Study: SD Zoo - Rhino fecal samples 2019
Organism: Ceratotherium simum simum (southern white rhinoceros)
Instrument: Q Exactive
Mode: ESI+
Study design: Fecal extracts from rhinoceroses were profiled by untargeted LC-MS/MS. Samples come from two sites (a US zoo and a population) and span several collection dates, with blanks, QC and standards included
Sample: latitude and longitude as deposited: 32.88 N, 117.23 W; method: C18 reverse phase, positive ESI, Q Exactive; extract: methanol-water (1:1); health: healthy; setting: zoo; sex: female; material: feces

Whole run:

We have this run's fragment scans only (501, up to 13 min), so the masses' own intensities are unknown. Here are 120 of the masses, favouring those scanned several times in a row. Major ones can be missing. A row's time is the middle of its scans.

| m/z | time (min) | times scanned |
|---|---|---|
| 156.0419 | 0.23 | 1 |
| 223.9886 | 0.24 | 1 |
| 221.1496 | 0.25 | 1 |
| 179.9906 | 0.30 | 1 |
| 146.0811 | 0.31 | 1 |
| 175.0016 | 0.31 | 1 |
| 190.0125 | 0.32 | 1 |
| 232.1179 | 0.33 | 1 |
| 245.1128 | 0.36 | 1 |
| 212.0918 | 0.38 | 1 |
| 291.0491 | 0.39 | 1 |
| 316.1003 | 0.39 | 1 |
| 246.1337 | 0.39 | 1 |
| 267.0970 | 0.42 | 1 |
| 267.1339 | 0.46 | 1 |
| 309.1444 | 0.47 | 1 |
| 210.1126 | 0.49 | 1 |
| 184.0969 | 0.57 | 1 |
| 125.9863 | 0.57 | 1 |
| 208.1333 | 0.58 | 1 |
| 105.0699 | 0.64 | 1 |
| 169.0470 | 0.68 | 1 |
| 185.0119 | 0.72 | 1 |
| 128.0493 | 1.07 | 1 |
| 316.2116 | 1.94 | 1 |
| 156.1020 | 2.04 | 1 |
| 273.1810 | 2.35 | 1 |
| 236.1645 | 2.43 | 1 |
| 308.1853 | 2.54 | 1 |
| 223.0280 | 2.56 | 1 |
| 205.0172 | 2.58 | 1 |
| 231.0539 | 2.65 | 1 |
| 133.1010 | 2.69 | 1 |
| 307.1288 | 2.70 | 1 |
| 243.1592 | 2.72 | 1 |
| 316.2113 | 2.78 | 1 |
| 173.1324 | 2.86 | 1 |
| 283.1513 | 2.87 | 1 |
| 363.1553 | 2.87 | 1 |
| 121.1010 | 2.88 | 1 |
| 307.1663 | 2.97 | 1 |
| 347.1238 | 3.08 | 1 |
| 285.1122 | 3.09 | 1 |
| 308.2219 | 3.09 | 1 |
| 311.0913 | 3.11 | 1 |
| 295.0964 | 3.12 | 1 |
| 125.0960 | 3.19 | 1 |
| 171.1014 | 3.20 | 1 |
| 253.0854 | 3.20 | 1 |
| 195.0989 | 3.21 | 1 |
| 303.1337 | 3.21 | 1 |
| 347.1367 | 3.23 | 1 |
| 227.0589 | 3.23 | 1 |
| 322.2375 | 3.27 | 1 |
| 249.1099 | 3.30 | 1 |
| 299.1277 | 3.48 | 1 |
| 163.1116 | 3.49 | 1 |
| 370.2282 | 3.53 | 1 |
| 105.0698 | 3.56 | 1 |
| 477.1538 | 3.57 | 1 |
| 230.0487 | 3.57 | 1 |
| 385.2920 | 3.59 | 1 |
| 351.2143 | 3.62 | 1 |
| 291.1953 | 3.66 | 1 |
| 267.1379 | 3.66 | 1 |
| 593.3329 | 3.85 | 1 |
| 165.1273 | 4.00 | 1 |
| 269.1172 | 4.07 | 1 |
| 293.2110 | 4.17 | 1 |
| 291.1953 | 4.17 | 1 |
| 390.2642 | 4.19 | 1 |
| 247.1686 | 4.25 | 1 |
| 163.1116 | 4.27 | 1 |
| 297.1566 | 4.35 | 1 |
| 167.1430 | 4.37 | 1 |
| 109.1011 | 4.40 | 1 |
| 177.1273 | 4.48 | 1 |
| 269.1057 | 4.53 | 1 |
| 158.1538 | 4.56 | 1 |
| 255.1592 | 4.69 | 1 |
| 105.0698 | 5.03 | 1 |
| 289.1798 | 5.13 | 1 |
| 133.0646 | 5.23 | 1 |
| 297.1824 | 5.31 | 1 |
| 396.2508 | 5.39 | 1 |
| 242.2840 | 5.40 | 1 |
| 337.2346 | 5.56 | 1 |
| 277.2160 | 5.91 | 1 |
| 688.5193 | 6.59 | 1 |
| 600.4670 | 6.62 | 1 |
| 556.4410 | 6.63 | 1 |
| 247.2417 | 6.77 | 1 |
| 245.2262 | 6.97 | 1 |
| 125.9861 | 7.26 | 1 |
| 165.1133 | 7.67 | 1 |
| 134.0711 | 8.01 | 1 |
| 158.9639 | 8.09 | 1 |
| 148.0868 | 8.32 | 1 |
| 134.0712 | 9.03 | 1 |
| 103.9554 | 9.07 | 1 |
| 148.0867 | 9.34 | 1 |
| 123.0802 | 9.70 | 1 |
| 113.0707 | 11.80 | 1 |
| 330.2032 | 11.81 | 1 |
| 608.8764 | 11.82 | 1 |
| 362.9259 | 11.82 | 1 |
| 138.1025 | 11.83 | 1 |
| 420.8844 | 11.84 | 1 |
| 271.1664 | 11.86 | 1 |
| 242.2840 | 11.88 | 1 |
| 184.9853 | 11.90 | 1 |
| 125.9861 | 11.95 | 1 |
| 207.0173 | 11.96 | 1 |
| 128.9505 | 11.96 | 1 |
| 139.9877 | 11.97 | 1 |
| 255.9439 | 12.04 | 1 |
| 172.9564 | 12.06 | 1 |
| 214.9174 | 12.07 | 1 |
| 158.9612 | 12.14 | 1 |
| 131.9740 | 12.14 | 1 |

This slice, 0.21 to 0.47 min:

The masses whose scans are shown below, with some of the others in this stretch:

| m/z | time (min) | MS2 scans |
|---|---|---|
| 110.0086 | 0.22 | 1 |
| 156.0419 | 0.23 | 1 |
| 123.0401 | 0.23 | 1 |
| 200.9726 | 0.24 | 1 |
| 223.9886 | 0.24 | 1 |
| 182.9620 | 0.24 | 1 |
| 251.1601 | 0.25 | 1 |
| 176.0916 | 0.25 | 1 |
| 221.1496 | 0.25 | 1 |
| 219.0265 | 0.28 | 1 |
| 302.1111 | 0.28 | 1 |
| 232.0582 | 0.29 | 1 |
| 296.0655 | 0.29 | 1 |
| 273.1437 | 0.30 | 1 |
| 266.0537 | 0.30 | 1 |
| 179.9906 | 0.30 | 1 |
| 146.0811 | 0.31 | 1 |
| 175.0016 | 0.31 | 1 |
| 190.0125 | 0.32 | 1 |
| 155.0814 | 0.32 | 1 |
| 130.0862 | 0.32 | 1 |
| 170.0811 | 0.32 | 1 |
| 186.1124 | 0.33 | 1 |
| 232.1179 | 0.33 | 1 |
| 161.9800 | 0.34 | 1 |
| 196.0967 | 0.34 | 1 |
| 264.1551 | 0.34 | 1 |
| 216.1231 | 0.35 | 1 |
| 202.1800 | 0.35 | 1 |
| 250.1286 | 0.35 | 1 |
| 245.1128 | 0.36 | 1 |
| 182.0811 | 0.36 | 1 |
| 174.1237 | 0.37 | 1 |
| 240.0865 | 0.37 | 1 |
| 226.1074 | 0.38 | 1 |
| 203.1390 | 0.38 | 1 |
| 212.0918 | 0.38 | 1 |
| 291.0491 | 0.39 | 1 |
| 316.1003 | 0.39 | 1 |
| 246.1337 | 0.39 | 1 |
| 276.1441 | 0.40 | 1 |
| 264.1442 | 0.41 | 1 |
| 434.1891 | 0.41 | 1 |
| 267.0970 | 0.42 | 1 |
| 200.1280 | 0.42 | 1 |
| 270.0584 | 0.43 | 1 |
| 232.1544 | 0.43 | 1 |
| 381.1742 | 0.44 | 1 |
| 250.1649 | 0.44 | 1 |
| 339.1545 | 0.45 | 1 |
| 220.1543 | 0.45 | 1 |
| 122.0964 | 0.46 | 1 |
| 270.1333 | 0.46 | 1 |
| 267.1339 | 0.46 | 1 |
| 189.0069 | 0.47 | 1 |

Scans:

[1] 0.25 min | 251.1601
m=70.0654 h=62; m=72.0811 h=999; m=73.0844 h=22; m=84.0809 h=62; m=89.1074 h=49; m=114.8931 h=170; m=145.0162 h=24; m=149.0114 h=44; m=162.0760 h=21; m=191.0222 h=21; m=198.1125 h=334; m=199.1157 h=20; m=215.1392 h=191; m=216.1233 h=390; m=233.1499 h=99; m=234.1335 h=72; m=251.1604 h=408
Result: Ion C10H23N2O5+, likely [M+H]+ of C10H22N2O5; structure open. Class: Organooxygen compounds.
Peak assignments:
- 70.0654 C4H8N+ (C6H15NO5 lost)
- 72.0811 C4H10N+ (C6H13NO5 lost)
- 84.0809 C5H10N+ (C5H13NO5 lost)
- 89.1074 C4H13N2+ (C6H10O5 lost)
- 198.1125 C10H16NO3+ (2 H2O + NH3 lost)
- 215.1392 C10H19N2O3+ (2 H2O lost)
- 216.1233 C10H18NO4+ (H2O + NH3 lost)
- 233.1499 C10H21N2O4+ (H2O lost)
- 234.1335 C10H20NO5+ (NH3 lost)
- 251.1604 precursor
Structure candidates for C10H22N2O5 [M+H]+, most likely first:
- NCCCCNCC(=O)C(O)C(O)C(O)CO (in silico): 0.05
- NCCCCNC1C(O)OC(CO)C(O)C1O (in silico): 0.04
- NCCCCNCC1(O)OC(CO)C(O)C1O (in silico): 0.04
- NCCCCNC(C=O)C(O)C(O)C(O)CO (in silico): 0.03
- other: 0.84

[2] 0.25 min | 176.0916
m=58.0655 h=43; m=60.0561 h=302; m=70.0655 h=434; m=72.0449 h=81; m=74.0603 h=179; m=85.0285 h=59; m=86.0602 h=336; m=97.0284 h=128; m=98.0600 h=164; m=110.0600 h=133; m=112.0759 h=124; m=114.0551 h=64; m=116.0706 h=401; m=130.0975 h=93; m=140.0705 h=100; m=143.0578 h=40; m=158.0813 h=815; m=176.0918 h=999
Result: Ion C7H14NO4+, likely [M+H]+ of C7H13NO4; structure open. Class: Carboxylic acids and derivatives.
Peak assignments:
- 58.0655 C3H8N+ (C4H6O4 lost)
- 70.0655 C4H8N+ (C3H6O4 lost)
- 72.0449 C3H6NO+ (C4H8O3 lost)
- 74.0603 C3H8NO+ (C4H6O3 lost)
- 85.0285 C4H5O2+ (C3H9NO2 lost)
- 86.0602 C4H8NO+ (C3H6O3 lost)
- 97.0284 C5H5O2+
- 98.0600 C5H8NO+ (C2H6O3 lost)
- 110.0600 C6H8NO+
- 112.0759 C6H10NO+ (CH2O2 + H2O lost)
- 114.0551 C5H8NO2+ (C2H6O2 lost)
- 116.0706 C5H10NO2+ (C2H4O2 lost)
- 140.0705 C7H10NO2+ (2 H2O lost)
- 158.0813 C7H12NO3+ (H2O lost)
- 176.0918 precursor
Structure candidates for C7H13NO4 [M+H]+, most likely first:
- Spermidic acid, O=C(O)CCCNCCC(=O)O: 0.14
- CC(CC(=O)O)NC(C)C(=O)O: 0.05
- other: 0.81

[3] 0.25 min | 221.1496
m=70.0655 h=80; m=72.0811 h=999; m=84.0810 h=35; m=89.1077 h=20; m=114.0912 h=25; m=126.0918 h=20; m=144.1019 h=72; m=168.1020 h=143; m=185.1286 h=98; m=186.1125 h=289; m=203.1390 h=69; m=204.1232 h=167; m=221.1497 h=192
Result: Ion C9H21N2O4+, likely [M+H]+ of C9H20N2O4; structure open. Class: Organooxygen compounds.
Peak assignments:
- 70.0655 C4H8N+ (C5H13NO4 lost)
- 72.0811 C4H10N+ (C5H11NO4 lost)
- 144.1019 C7H14NO2+ (C2H7NO2 lost)
- 168.1020 C9H14NO2+ (2 H2O + NH3 lost)
- 185.1286 C9H17N2O2+ (2 H2O lost)
- 186.1125 C9H16NO3+ (H2O + NH3 lost)
- 203.1390 C9H19N2O3+ (H2O lost)
- 204.1232 C9H18NO4+ (NH3 lost)
- 221.1497 precursor
Structure candidates for C9H20N2O4 [M+H]+, most likely first:
- NCCCCNCC(=O)C(O)C(O)CO (in silico): 0.18
- 2-(4-aminobutylamino)oxane-3,4,5-triol, NCCCCNC1OCC(O)C(O)C1O: 0.07
- other: 0.75

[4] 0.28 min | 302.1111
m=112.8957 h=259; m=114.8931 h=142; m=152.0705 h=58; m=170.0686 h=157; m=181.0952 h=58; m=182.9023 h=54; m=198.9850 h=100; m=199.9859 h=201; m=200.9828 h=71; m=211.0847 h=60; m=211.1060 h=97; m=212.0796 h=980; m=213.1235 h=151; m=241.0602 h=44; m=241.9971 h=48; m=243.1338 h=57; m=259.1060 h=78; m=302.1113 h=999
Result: Ion C10H21KN3O5+, likely [M+K]+ of C10H21N3O5; structure open. Another ion of the same compound would help confirm this.
Peak assignments:
- 152.0705 C8H10NO2+
- 170.0686 C5H13KN3O+ (C5H8O4 lost)
- 211.0847 C8H16KN2O2+ (C2H5NO3 lost)
- 212.0796 C7H15KN3O2+ (C3H6O3 lost)
- 213.1235 C10H17N2O3+
- 259.1060 C9H20KN2O4+ (HNCO lost)
- 302.1113 precursor

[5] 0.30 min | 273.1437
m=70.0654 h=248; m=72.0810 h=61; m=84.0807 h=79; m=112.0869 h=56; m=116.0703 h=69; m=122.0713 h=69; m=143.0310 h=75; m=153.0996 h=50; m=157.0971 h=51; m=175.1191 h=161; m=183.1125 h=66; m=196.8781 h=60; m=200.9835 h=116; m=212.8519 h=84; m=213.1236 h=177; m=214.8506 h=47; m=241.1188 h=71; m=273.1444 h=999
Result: Ion C12H21N2O5+, likely [M+H]+ of C12H20N2O5; structure open. A better scan would help confirm this.
Peak assignments:
- 70.0654 C4H8N+
- 72.0810 C4H10N+
- 84.0807 C5H10N+ (C7H11NO5 lost)
- 116.0703 C5H10NO2+ (C7H11NO3 lost)
- 157.0971 C7H13N2O2+ (C5H8O3 lost)
- 183.1125 C9H15N2O2+ (C3H6O3 lost)
- 213.1236 C10H17N2O3+ (C2H4O2 lost)
- 241.1188 C11H17N2O4+ (CH4O lost)
- 273.1444 precursor

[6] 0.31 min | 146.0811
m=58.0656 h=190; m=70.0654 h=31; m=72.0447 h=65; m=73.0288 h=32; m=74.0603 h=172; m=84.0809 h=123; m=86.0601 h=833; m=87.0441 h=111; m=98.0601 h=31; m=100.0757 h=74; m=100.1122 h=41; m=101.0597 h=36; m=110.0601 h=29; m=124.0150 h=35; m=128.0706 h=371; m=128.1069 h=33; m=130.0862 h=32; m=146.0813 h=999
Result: Ion formula C6H12NO3+; adduct and structure open.
Peak assignments:
- 58.0656 C3H8N+ (C3H4O3 lost)
- 72.0447 C3H6NO+ (C3H6O2 lost)
- 74.0603 C3H8NO+ (C3H4O2 lost)
- 84.0809 C5H10N+ (CH2O3 lost)
- 86.0601 C4H8NO+ (C2H4O2 lost)
- 87.0441 C4H7O2+ (C2H5NO lost)
- 100.0757 C5H10NO+ (CH2O2 lost)
- 101.0597 C5H9O2+ (CH3NO lost)
- 128.0706 C6H10NO2+ (H2O lost)
- 146.0813 precursor

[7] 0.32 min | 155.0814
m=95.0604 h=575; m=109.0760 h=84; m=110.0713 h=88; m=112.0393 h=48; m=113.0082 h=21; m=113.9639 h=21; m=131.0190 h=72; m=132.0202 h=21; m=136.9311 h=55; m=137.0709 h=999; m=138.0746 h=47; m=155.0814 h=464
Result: Ion C7H11N2O2+, likely [M+H]+ of C7H10N2O2; structure open.
Peak assignments:
- 95.0604 C5H7N2+ (C2H4O2 lost)
- 109.0760 C6H9N2+ (CH2O2 lost)
- 112.0393 C5H6NO2+ (C2H5N lost)
- 137.0709 C7H9N2O+ (H2O lost)
- 155.0814 precursor
Structure candidates for C7H10N2O2 [M+H]+, most likely first:
- 3-(1-methylimidazol-4-yl)propanoic acid, Cn1cnc(CCC(=O)O)c1: 0.10
- other: 0.90

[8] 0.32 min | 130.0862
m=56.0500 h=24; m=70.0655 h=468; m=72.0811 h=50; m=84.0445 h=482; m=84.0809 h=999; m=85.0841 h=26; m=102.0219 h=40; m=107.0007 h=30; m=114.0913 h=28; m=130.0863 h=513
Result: Ion formula C6H12NO2+; adduct and structure open. Class: Carboxylic acids and derivatives.
Peak assignments:
- 70.0655 C4H8N+ (C2H4O2 lost)
- 72.0811 C4H10N+ (C2H2O2 lost)
- 84.0445 C4H6NO+ (C2H6O lost)
- 84.0809 C5H10N+ (CH2O2 lost)
- 130.0863 precursor

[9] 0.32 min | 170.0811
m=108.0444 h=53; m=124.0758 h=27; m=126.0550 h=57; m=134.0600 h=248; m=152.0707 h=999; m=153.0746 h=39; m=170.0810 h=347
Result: Ion formula C8H12NO3+; adduct and structure open. Class: Pyridines and derivatives.
Peak assignments:
- 108.0444 C6H6NO+ (C2H6O2 lost)
- 126.0550 C6H8NO2+ (C2H4O lost)
- 134.0600 C8H8NO+ (2 H2O lost)
- 152.0707 C8H10NO2+ (H2O lost)
- 170.0810 precursor

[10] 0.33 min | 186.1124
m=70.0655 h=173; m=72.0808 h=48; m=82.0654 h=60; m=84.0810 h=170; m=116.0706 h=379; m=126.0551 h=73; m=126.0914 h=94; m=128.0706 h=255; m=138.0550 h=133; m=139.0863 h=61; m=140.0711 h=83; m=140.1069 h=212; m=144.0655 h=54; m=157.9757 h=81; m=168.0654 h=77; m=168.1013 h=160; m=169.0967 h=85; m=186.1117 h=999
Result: Ion formula C9H16NO3+; adduct and structure open.
Peak assignments:
- 70.0655 C4H8N+ (C5H8O3 lost)
- 72.0808 C4H10N+ (C5H6O3 lost)
- 82.0654 C5H8N+ (C4H8O3 lost)
- 84.0810 C5H10N+ (C4H6O3 lost)
- 116.0706 C5H10NO2+ (C4H6O lost)
- 126.0551 C6H8NO2+ (C3H8O lost)
- 126.0914 C7H12NO+ (C2H4O2 lost)
- 128.0706 C6H10NO2+ (C3H6O lost)
- 138.0550 C7H8NO2+
- 140.0711 C7H10NO2+ (C2H6O lost)
- 140.1069 C8H14NO+ (CH2O2 lost)
- 144.0655 C6H10NO3+ (C3H6 lost)
- 168.1013 C9H14NO2+ (H2O lost)
- 186.1117 precursor

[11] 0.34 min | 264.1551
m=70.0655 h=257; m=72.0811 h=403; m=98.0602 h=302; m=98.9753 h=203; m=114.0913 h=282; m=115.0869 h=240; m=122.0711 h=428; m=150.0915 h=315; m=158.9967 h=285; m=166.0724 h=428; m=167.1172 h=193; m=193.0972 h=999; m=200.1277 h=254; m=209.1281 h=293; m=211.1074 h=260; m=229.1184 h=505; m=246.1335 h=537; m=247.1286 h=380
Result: Comes out with scan 4, and the two masses fit one molecule, C10H21N3O5, as [M+K]+ there and [M+H]+ here. That would make the ion C10H22N3O5+.
Peak assignments:
- 70.0655 C4H8N+ (C6H14N2O5 lost)
- 72.0811 C4H10N+ (C6H12N2O5 lost)
- 98.0602 C5H8NO+ (C5H14N2O4 lost)
- 114.0913 C6H12NO+ (C4H10N2O4 lost)
- 115.0869 C5H11N2O+ (C5H11NO4 lost)
- 122.0711 C6H8N3+
- 150.0915 C9H12NO+
- 167.1172 C9H15N2O+
- 193.0972 C10H13N2O2+
- 211.1074 C10H15N2O3+ (2 H2O + NH3 lost)
- 229.1184 C10H17N2O4+ (H2O + NH3 lost)
- 247.1286 C10H19N2O5+ (NH3 lost)

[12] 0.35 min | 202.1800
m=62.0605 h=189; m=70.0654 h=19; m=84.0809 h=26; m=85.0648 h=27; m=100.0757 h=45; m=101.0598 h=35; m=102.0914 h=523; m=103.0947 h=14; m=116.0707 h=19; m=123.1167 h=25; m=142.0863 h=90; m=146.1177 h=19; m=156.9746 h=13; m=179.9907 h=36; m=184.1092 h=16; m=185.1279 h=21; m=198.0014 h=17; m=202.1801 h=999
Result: Level 3: C11H23NO2 | [M+H]+ | 4-Hydroxy-1-(2-hydroxyethyl)-2,2,6,6-tetramethylpiperidine or isomer | CC1(C)CC(O)CC(C)(C)N1CCO.
Peak assignments:
- 62.0605 C2H8NO+ (C9H16O lost)
- 84.0809 C5H10N+ (C6H14O2 lost)
- 85.0648 C5H9O+ (C6H15NO lost)
- 102.0914 C5H12NO+ (C6H12O lost)
- 123.1167 C9H15+
- 146.1177 C7H16NO2+ (C4H8 lost)
- 202.1801 precursor

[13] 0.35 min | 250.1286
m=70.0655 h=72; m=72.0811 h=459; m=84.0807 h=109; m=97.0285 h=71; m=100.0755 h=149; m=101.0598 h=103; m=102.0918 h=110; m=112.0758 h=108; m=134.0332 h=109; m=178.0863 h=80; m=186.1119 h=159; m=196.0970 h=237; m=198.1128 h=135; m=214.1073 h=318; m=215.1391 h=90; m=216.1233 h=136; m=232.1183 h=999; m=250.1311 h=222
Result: Ion C10H20NO6+, likely [M+H]+ of C10H19NO6; structure open.
Peak assignments:
- 70.0655 C4H8N+ (C6H12O6 lost)
- 72.0811 C4H10N+ (C6H10O6 lost)
- 84.0807 C5H10N+ (C5H10O6 lost)
- 97.0285 C5H5O2+
- 100.0755 C5H10NO+ (C5H10O5 lost)
- 101.0598 C5H9O2+ (C5H11NO4 lost)
- 102.0918 C5H12NO+ (C5H8O5 lost)
- 112.0758 C6H10NO+ (C4H10O5 lost)
- 178.0863 C10H12NO2+
- 186.1119 C9H16NO3+ (CH2O2 + H2O lost)
- 196.0970 C10H14NO3+ (3 H2O lost)
- 214.1073 C10H16NO4+ (2 H2O lost)
- 232.1183 C10H18NO5+ (H2O lost)
- 250.1311 precursor
Structure candidates for C10H19NO6 [M+H]+, most likely first:
- CC(C)C(NCC1(O)OCC(O)C1O)C(=O)O (in silico): 0.12
- CC(C)C(NCC(=O)C(O)C(O)CO)C(=O)O: 0.08
- other: 0.80

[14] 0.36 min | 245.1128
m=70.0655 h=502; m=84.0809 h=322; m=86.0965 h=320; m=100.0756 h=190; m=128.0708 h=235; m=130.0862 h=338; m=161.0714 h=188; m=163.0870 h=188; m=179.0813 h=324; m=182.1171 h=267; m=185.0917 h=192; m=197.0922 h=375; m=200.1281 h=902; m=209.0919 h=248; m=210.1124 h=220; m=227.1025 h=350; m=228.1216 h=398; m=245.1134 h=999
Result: Tentative composition C10H17N2O5+.
Peak assignments:
- 70.0655 C4H8N+ (C6H9NO5 lost)
- 84.0809 C5H10N+ (C5H7NO5 lost)
- 86.0965 C5H12N+ (C5H5NO5 lost)
- 100.0756 C5H10NO+ (C5H7NO4 lost)
- 128.0708 C6H10NO2+ (C4H7NO3 lost)
- 130.0862 C6H12NO2+ (C4H5NO3 lost)
- 161.0714 C9H9N2O+
- 163.0870 C9H11N2O+
- 179.0813 C9H11N2O2+
- 185.0917 C8H13N2O3+ (C2H4O2 lost)
- 197.0922 C9H13N2O3+ (CH4O2 lost)
- 209.0919 C10H13N2O3+ (2 H2O lost)
- 227.1025 C10H15N2O4+ (H2O lost)
- 245.1134 precursor

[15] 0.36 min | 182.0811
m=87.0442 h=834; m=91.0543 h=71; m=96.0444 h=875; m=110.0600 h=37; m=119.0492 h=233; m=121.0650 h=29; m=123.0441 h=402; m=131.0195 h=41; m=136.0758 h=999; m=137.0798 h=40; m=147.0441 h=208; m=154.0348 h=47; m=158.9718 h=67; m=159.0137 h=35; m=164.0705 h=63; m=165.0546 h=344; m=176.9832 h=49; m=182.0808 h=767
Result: Ion formula C9H12NO3+; adduct and structure open. Class: Carboxylic acids and derivatives.
Peak assignments:
- 87.0442 C4H7O2+ (C5H5NO lost)
- 91.0543 C7H7+ (C2H5NO3 lost)
- 96.0444 C5H6NO+ (C4H6O2 lost)
- 119.0492 C8H7O+ (CH5NO2 lost)
- 123.0441 C7H7O2+ (C2H5NO lost)
- 136.0758 C8H10NO+ (CH2O2 lost)
- 147.0441 C9H7O2+ (H2O + NH3 lost)
- 164.0705 C9H10NO2+ (H2O lost)
- 165.0546 C9H9O3+ (NH3 lost)
- 182.0808 precursor

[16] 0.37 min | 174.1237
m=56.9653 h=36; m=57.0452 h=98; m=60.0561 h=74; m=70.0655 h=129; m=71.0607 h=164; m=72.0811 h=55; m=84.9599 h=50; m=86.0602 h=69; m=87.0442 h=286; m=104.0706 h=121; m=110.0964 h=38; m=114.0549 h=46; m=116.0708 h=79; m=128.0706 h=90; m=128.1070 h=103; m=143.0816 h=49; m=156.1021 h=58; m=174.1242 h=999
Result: Ion C7H16N3O2+, likely [M+H]+ of C7H15N3O2; structure open.
Peak assignments:
- 57.0452 C2H5N2+ (C5H11NO2 lost)
- 70.0655 C4H8N+ (C3H8N2O2 lost)
- 71.0607 C3H7N2+ (C4H9NO2 lost)
- 72.0811 C4H10N+ (C3H6N2O2 lost)
- 86.0602 C4H8NO+ (C3H8N2O lost)
- 87.0442 C4H7O2+ (C3H9N3 lost)
- 104.0706 C4H10NO2+ (C3H6N2 lost)
- 114.0549 C5H8NO2+ (C2H8N2 lost)
- 116.0708 C5H10NO2+ (C2H6N2 lost)
- 128.0706 C6H10NO2+ (CH6N2 lost)
- 143.0816 C6H11N2O2+ (CH5N lost)
- 174.1242 precursor
Structure candidates for C7H15N3O2 [M+H]+, most likely first:
- CN=C(NC)NCCCC(=O)O (in silico): 0.21
- other: 0.79

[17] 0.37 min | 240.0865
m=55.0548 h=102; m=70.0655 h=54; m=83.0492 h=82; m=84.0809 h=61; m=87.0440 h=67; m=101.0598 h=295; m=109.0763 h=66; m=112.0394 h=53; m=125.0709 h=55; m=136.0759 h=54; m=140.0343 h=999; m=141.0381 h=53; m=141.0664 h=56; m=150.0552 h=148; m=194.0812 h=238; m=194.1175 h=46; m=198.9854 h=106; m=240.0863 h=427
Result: Ion C11H14NO5+, likely [M+H]+ of C11H13NO5; structure open. Class: Pyridines and derivatives.
Peak assignments:
- 55.0548 C4H7+ (C7H7NO5 lost)
- 70.0655 C4H8N+ (C7H6O5 lost)
- 83.0492 C5H7O+ (C6H7NO4 lost)
- 84.0809 C5H10N+ (C6H4O5 lost)
- 87.0440 C4H7O2+ (C7H7NO3 lost)
- 101.0598 C5H9O2+ (C6H5NO3 lost)
- 112.0394 C5H6NO2+ (C6H8O3 lost)
- 136.0759 C8H10NO+ (C3H4O4 lost)
- 140.0343 C6H6NO3+ (C5H8O2 lost)
- 150.0552 C8H8NO2+ (C3H6O3 lost)
- 194.0812 C10H12NO3+ (CH2O2 lost)
- 240.0863 precursor

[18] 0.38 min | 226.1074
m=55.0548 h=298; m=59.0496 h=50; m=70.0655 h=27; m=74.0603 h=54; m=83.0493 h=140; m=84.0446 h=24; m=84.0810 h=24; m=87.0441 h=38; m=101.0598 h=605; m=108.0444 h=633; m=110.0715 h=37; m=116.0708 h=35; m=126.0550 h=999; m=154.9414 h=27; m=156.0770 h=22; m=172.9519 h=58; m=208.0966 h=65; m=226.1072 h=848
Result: Ion C11H16NO4+, likely [M+H]+ of C11H15NO4; structure open.
Peak assignments:
- 55.0548 C4H7+ (C7H9NO4 lost)
- 59.0496 C3H7O+ (C8H9NO3 lost)
- 74.0603 C3H8NO+ (C8H8O3 lost)
- 83.0493 C5H7O+ (C6H9NO3 lost)
- 101.0598 C5H9O2+ (C6H7NO2 lost)
- 108.0444 C6H6NO+ (C5H10O3 lost)
- 126.0550 C6H8NO2+ (C5H8O2 lost)
- 208.0966 C11H14NO3+ (H2O lost)
- 226.1072 precursor
Structure candidates for C11H15NO4 [M+H]+, most likely first:
- 5-(3-hydroxy-2-methyl-4-oxo-1-pyridinyl)pentanoic acid, Cc1c(O)c(=O)ccn1CCCCC(=O)O: 0.24
- other: 0.76

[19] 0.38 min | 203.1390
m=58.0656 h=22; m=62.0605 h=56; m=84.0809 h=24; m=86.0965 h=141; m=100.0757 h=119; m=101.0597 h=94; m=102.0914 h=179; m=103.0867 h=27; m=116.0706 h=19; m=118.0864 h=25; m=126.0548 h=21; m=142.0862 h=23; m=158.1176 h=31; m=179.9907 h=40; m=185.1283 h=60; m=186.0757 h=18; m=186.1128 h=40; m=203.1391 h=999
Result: Ion formula C9H19N2O3+; adduct and structure open.
Peak assignments:
- 58.0656 C3H8N+ (C6H11NO3 lost)
- 62.0605 C2H8NO+ (C7H11NO2 lost)
- 84.0809 C5H10N+ (C4H9NO3 lost)
- 86.0965 C5H12N+ (C4H7NO3 lost)
- 100.0757 C5H10NO+ (C4H9NO2 lost)
- 101.0597 C5H9O2+ (C4H10N2O lost)
- 102.0914 C5H12NO+ (C4H7NO2 lost)
- 103.0867 C4H11N2O+ (C5H8O2 lost)
- 116.0706 C5H10NO2+ (C4H9NO lost)
- 118.0864 C5H12NO2+ (C4H7NO lost)
- 126.0548 C6H8NO2+
- 142.0862 C7H12NO2+ (C2H7NO lost)
- 158.1176 C8H16NO2+ (CH3NO lost)
- 185.1283 C9H17N2O2+ (H2O lost)
- 186.1128 C9H16NO3+ (NH3 lost)
- 203.1391 precursor

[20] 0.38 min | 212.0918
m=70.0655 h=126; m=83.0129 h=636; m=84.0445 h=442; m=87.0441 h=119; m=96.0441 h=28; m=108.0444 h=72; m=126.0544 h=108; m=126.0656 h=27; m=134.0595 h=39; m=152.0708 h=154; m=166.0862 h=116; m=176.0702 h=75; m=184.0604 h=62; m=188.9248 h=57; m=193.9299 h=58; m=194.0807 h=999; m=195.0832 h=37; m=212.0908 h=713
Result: Ion C10H14NO4+, likely [M+H]+ of C10H13NO4; structure open.
Peak assignments:
- 70.0655 C4H8N+ (C6H6O4 lost)
- 83.0129 C4H3O2+ (C6H11NO2 lost)
- 84.0445 C4H6NO+ (C6H8O3 lost)
- 87.0441 C4H7O2+ (C6H7NO2 lost)
- 108.0444 C6H6NO+ (C4H8O3 lost)
- 126.0544 C6H8NO2+ (C4H6O2 lost)
- 152.0708 C8H10NO2+ (C2H4O2 lost)
- 166.0862 C9H12NO2+ (CH2O2 lost)
- 176.0702 C10H10NO2+ (2 H2O lost)
- 184.0604 C8H10NO4+ (C2H4 lost)
- 194.0807 C10H12NO3+ (H2O lost)
- 212.0908 precursor
Structure candidates for C10H13NO4 [M+H]+, most likely first:
- 4-[2-formyl-5-(hydroxymethyl)pyrrol-1-yl]butanoic acid, O=Cc1ccc(CO)n1CCCC(=O)O: 0.30
- other: 0.70

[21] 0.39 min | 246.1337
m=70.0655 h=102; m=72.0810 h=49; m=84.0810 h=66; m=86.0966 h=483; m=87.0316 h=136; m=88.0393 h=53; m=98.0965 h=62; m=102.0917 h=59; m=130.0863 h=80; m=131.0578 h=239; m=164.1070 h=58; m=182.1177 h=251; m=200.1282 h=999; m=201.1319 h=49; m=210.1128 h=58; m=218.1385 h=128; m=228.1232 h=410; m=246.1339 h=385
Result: Ion formula C11H20NO5+; adduct and structure open. Class: Carboxylic acids and derivatives.
Peak assignments:
- 70.0655 C4H8N+ (C7H12O5 lost)
- 72.0810 C4H10N+ (C7H10O5 lost)
- 84.0810 C5H10N+ (C6H10O5 lost)
- 86.0966 C5H12N+ (C6H8O5 lost)
- 88.0393 C3H6NO2+ (C8H14O3 lost)
- 98.0965 C6H12N+ (C5H8O5 lost)
- 102.0917 C5H12NO+ (C6H8O4 lost)
- 130.0863 C6H12NO2+ (C5H8O3 lost)
- 164.1070 C10H14NO+
- 182.1177 C10H16NO2+ (CH2O2 + H2O lost)
- 200.1282 C10H18NO3+ (CH2O2 lost)
- 210.1128 C11H16NO3+ (2 H2O lost)
- 218.1385 C10H20NO4+ (CO lost)
- 228.1232 C11H18NO4+ (H2O lost)
- 246.1339 precursor

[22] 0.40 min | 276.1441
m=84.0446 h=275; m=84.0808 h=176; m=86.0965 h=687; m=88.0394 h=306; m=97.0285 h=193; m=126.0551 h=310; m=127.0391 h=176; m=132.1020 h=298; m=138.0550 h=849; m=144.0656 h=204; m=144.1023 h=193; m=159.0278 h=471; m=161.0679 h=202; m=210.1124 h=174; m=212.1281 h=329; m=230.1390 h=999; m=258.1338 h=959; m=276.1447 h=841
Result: Ion formula C12H22NO6+; adduct and structure open. Class: Carboxylic acids and derivatives.
Peak assignments:
- 84.0446 C4H6NO+ (C8H16O5 lost)
- 84.0808 C5H10N+ (C7H12O6 lost)
- 86.0965 C5H12N+ (C7H10O6 lost)
- 88.0394 C3H6NO2+ (C9H16O4 lost)
- 97.0285 C5H5O2+ (C7H17NO4 lost)
- 126.0551 C6H8NO2+ (C6H14O4 lost)
- 127.0391 C6H7O3+ (C6H15NO3 lost)
- 132.1020 C6H14NO2+ (C6H8O4 lost)
- 138.0550 C7H8NO2+
- 144.0656 C6H10NO3+ (C6H12O3 lost)
- 144.1023 C7H14NO2+ (C5H8O4 lost)
- 159.0278 C6H7O5+ (C6H15NO lost)
- 210.1124 C11H16NO3+
- 212.1281 C11H18NO3+ (CH2O2 + H2O lost)
- 230.1390 C11H20NO4+ (CH2O2 lost)
- 258.1338 C12H20NO5+ (H2O lost)
- 276.1447 precursor
Structure candidates for C12H23NO7 [M+H-H2O]+, most likely first:
- CC(C)CC(NC(C=O)C(O)C(O)C(O)CO)C(=O)O: 0.25
- CC(C)CC(NCC(=O)C(O)C(O)C(O)CO)C(=O)O: 0.06
- other: 0.69

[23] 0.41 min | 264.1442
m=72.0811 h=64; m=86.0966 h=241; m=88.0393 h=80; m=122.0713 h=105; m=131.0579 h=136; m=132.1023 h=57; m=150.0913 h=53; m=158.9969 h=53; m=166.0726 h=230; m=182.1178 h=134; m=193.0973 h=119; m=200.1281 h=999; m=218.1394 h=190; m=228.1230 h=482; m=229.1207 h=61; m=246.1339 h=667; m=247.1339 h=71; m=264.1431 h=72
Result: Ion C11H22NO6+, likely [M+H]+ of C11H21NO6; structure open. Class: Carboxylic acids and derivatives.
Peak assignments:
- 72.0811 C4H10N+ (C7H12O6 lost)
- 86.0966 C5H12N+ (C6H10O6 lost)
- 88.0393 C3H6NO2+ (C8H16O4 lost)
- 132.1023 C6H14NO2+ (C5H8O4 lost)
- 150.0913 C9H12NO+
- 182.1178 C10H16NO2+
- 200.1281 C10H18NO3+ (CH2O2 + H2O lost)
- 218.1394 C10H20NO4+ (CH2O2 lost)
- 228.1230 C11H18NO4+ (2 H2O lost)
- 246.1339 C11H20NO5+ (H2O lost)
- 264.1431 precursor
Structure candidates for C11H21NO6 [M+H]+, most likely first:
- CC(C)CC(NCC(=O)C(O)C(O)CO)C(=O)O: 0.19
- CC(C)CC(NCC1(O)OCC(O)C1O)C(=O)O (in silico): 0.06
- other: 0.75

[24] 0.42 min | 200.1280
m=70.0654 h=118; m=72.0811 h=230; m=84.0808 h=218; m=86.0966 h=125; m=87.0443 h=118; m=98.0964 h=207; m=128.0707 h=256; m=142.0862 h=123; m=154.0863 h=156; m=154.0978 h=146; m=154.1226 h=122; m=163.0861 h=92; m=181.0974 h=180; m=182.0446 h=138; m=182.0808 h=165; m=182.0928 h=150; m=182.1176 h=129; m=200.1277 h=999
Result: Ion formula C10H18NO3+; adduct and structure open.
Peak assignments:
- 70.0654 C4H8N+ (C6H10O3 lost)
- 72.0811 C4H10N+ (C6H8O3 lost)
- 84.0808 C5H10N+ (C5H8O3 lost)
- 86.0966 C5H12N+ (C5H6O3 lost)
- 87.0443 C4H7O2+ (C6H11NO lost)
- 98.0964 C6H12N+ (C4H6O3 lost)
- 128.0707 C6H10NO2+ (C4H8O lost)
- 142.0862 C7H12NO2+ (C3H6O lost)
- 154.0863 C8H12NO2+ (C2H6O lost)
- 154.1226 C9H16NO+ (CH2O2 lost)
- 182.0928 C10H14O3+•
- 182.1176 C10H16NO2+ (H2O lost)
- 200.1277 precursor

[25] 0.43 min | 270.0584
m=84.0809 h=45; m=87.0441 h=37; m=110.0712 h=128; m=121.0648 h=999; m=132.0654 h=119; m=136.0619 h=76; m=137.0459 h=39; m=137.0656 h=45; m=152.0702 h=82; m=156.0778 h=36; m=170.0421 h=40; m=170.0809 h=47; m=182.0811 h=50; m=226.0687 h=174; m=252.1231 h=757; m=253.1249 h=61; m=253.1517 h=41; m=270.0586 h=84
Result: Mass differences fit CO2 to 226.0687. Small ions: 136.0619 C5H6N5+, 132.0654 C5H10NO3+. No formula scored well. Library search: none.

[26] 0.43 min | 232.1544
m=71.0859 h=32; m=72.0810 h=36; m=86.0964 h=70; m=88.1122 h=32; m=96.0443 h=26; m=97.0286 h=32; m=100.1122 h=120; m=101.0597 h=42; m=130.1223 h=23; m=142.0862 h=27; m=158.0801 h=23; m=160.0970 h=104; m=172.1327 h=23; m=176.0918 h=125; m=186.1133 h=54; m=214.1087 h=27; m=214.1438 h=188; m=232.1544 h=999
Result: Ion formula C11H22NO4+; adduct and structure open.
Peak assignments:
- 71.0859 C5H11+ (C6H11NO4 lost)
- 72.0810 C4H10N+ (C7H12O4 lost)
- 86.0964 C5H12N+ (C6H10O4 lost)
- 88.1122 C5H14N+ (C6H8O4 lost)
- 96.0443 C5H6NO+
- 97.0286 C5H5O2+
- 100.1122 C6H14N+ (C5H8O4 lost)
- 101.0597 C5H9O2+ (C6H13NO2 lost)
- 130.1223 C7H16NO+ (C4H6O3 lost)
- 142.0862 C7H12NO2+ (C4H10O2 lost)
- 160.0970 C7H14NO3+ (C4H8O lost)
- 172.1327 C9H18NO2+ (C2H4O2 lost)
- 176.0918 C7H14NO4+ (C4H8 lost)
- 186.1133 C9H16NO3+ (C2H6O lost)
- 214.1438 C11H20NO3+ (H2O lost)
- 232.1544 precursor

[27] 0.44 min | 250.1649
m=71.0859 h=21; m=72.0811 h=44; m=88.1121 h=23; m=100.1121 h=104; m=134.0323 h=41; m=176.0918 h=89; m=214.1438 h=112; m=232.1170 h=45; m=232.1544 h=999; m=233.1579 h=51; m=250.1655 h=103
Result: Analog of *NC(C=O)C(O)C(O)C(O)CO with * = one 10:1 alkyl chain; mass difference -68.0626, -C5H8. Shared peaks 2, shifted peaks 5. Formula C11H23NO5, [M+H]+. The formula is firmer than the structure.
Peak assignments:
- 88.1121 C5H14N+ (C6H10O5 lost)
- 100.1121 C6H14N+ (C5H10O5 lost)
- 176.0918 C7H14NO4+ (C4H10O lost)
- 214.1438 C11H20NO3+ (2 H2O lost)
- 232.1544 C11H22NO4+ (H2O lost)
- 250.1655 precursor

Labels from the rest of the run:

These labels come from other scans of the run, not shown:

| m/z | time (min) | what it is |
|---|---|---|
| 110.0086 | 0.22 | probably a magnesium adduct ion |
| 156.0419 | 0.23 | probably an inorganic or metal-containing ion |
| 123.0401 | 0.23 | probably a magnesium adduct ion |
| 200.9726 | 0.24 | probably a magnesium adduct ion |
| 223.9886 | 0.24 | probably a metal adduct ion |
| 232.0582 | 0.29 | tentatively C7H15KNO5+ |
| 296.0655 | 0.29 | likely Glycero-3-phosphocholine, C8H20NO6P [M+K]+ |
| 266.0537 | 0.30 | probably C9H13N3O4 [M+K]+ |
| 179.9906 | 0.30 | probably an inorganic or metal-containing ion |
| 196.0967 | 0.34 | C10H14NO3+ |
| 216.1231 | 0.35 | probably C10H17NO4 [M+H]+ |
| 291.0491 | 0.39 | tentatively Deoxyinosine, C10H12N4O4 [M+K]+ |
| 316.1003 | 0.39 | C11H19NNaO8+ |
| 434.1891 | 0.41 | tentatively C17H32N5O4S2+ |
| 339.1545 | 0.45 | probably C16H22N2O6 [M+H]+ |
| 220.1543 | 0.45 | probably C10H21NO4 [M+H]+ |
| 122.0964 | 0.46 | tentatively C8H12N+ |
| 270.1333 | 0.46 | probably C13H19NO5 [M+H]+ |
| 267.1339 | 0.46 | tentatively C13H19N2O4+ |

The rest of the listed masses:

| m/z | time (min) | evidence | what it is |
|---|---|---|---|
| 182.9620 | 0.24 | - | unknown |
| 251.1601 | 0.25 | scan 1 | probably C10H22N2O5 [M+H]+ |
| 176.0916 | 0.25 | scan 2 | probably C7H13NO4 [M+H]+ |
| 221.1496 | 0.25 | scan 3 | probably C9H20N2O4 [M+H]+ |
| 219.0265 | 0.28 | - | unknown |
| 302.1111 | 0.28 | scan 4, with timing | probably [M+K]+ of the molecule that gives 264.1551 (C10H21N3O5) |
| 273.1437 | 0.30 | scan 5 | probably C12H20N2O5 [M+H]+ |
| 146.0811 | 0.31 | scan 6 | C6H12NO3+ |
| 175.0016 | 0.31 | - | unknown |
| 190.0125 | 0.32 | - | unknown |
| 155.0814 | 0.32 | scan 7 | probably C7H10N2O2 [M+H]+ |
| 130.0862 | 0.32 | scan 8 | C6H12NO2+ |
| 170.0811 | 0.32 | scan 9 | C8H12NO3+ |
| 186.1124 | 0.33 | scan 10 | C9H16NO3+ |
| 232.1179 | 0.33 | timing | probably [M+H-H2O]+ of the molecule that gives 250.1286 (C10H19NO6) |
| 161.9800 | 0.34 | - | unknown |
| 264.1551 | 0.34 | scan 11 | probably C10H21N3O5 [M+H]+ |
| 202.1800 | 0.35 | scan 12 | tentatively 4-Hydroxy-1-(2-hydroxyethyl)-2,2,6,6-tetramethylpiperidine or an isomer, C11H23NO2 [M+H]+, usually a lab contaminant |
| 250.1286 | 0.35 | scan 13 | probably C10H19NO6 [M+H]+ |
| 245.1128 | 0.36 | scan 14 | tentatively C10H17N2O5+ |
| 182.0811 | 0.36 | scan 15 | C9H12NO3+ |
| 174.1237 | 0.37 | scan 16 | probably C7H15N3O2 [M+H]+ |
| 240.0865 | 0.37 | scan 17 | probably C11H13NO5 [M+H]+ |
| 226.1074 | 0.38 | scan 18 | probably C11H15NO4 [M+H]+ |
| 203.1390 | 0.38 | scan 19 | C9H19N2O3+ |
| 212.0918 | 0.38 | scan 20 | probably C10H13NO4 [M+H]+ |
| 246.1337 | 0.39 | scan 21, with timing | probably [M+H-H2O]+ of the molecule that gives 264.1442 (C11H21NO6) |
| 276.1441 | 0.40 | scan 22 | C12H22NO6+ |
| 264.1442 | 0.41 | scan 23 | probably C11H21NO6 [M+H]+ |
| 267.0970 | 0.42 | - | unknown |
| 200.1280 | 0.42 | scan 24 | C10H18NO3+ |
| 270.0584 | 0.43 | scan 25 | unknown |
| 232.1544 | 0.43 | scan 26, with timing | probably [M+H-H2O]+ of the molecule that gives 250.1649 (C11H23NO5) |
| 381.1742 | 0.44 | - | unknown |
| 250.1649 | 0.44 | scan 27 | probably C11H23NO5 [M+H]+ |
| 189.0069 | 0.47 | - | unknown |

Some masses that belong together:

- At 0.34 min, 2 masses probably come from one molecule, C10H21N3O5: 264.1551 [M+H]+ and 302.1111 [M+K]+.
- At 0.35 min, 2 masses probably come from one molecule, C10H19NO6: 250.1286 [M+H]+ and 232.1179 [M+H-H2O]+.
- At 0.41 min, 2 masses probably come from one molecule, C11H21NO6: 264.1442 [M+H]+ and 246.1337 [M+H-H2O]+.
- At 0.44 min, 2 masses probably come from one molecule, C11H23NO5: 250.1649 [M+H]+ and 232.1544 [M+H-H2O]+.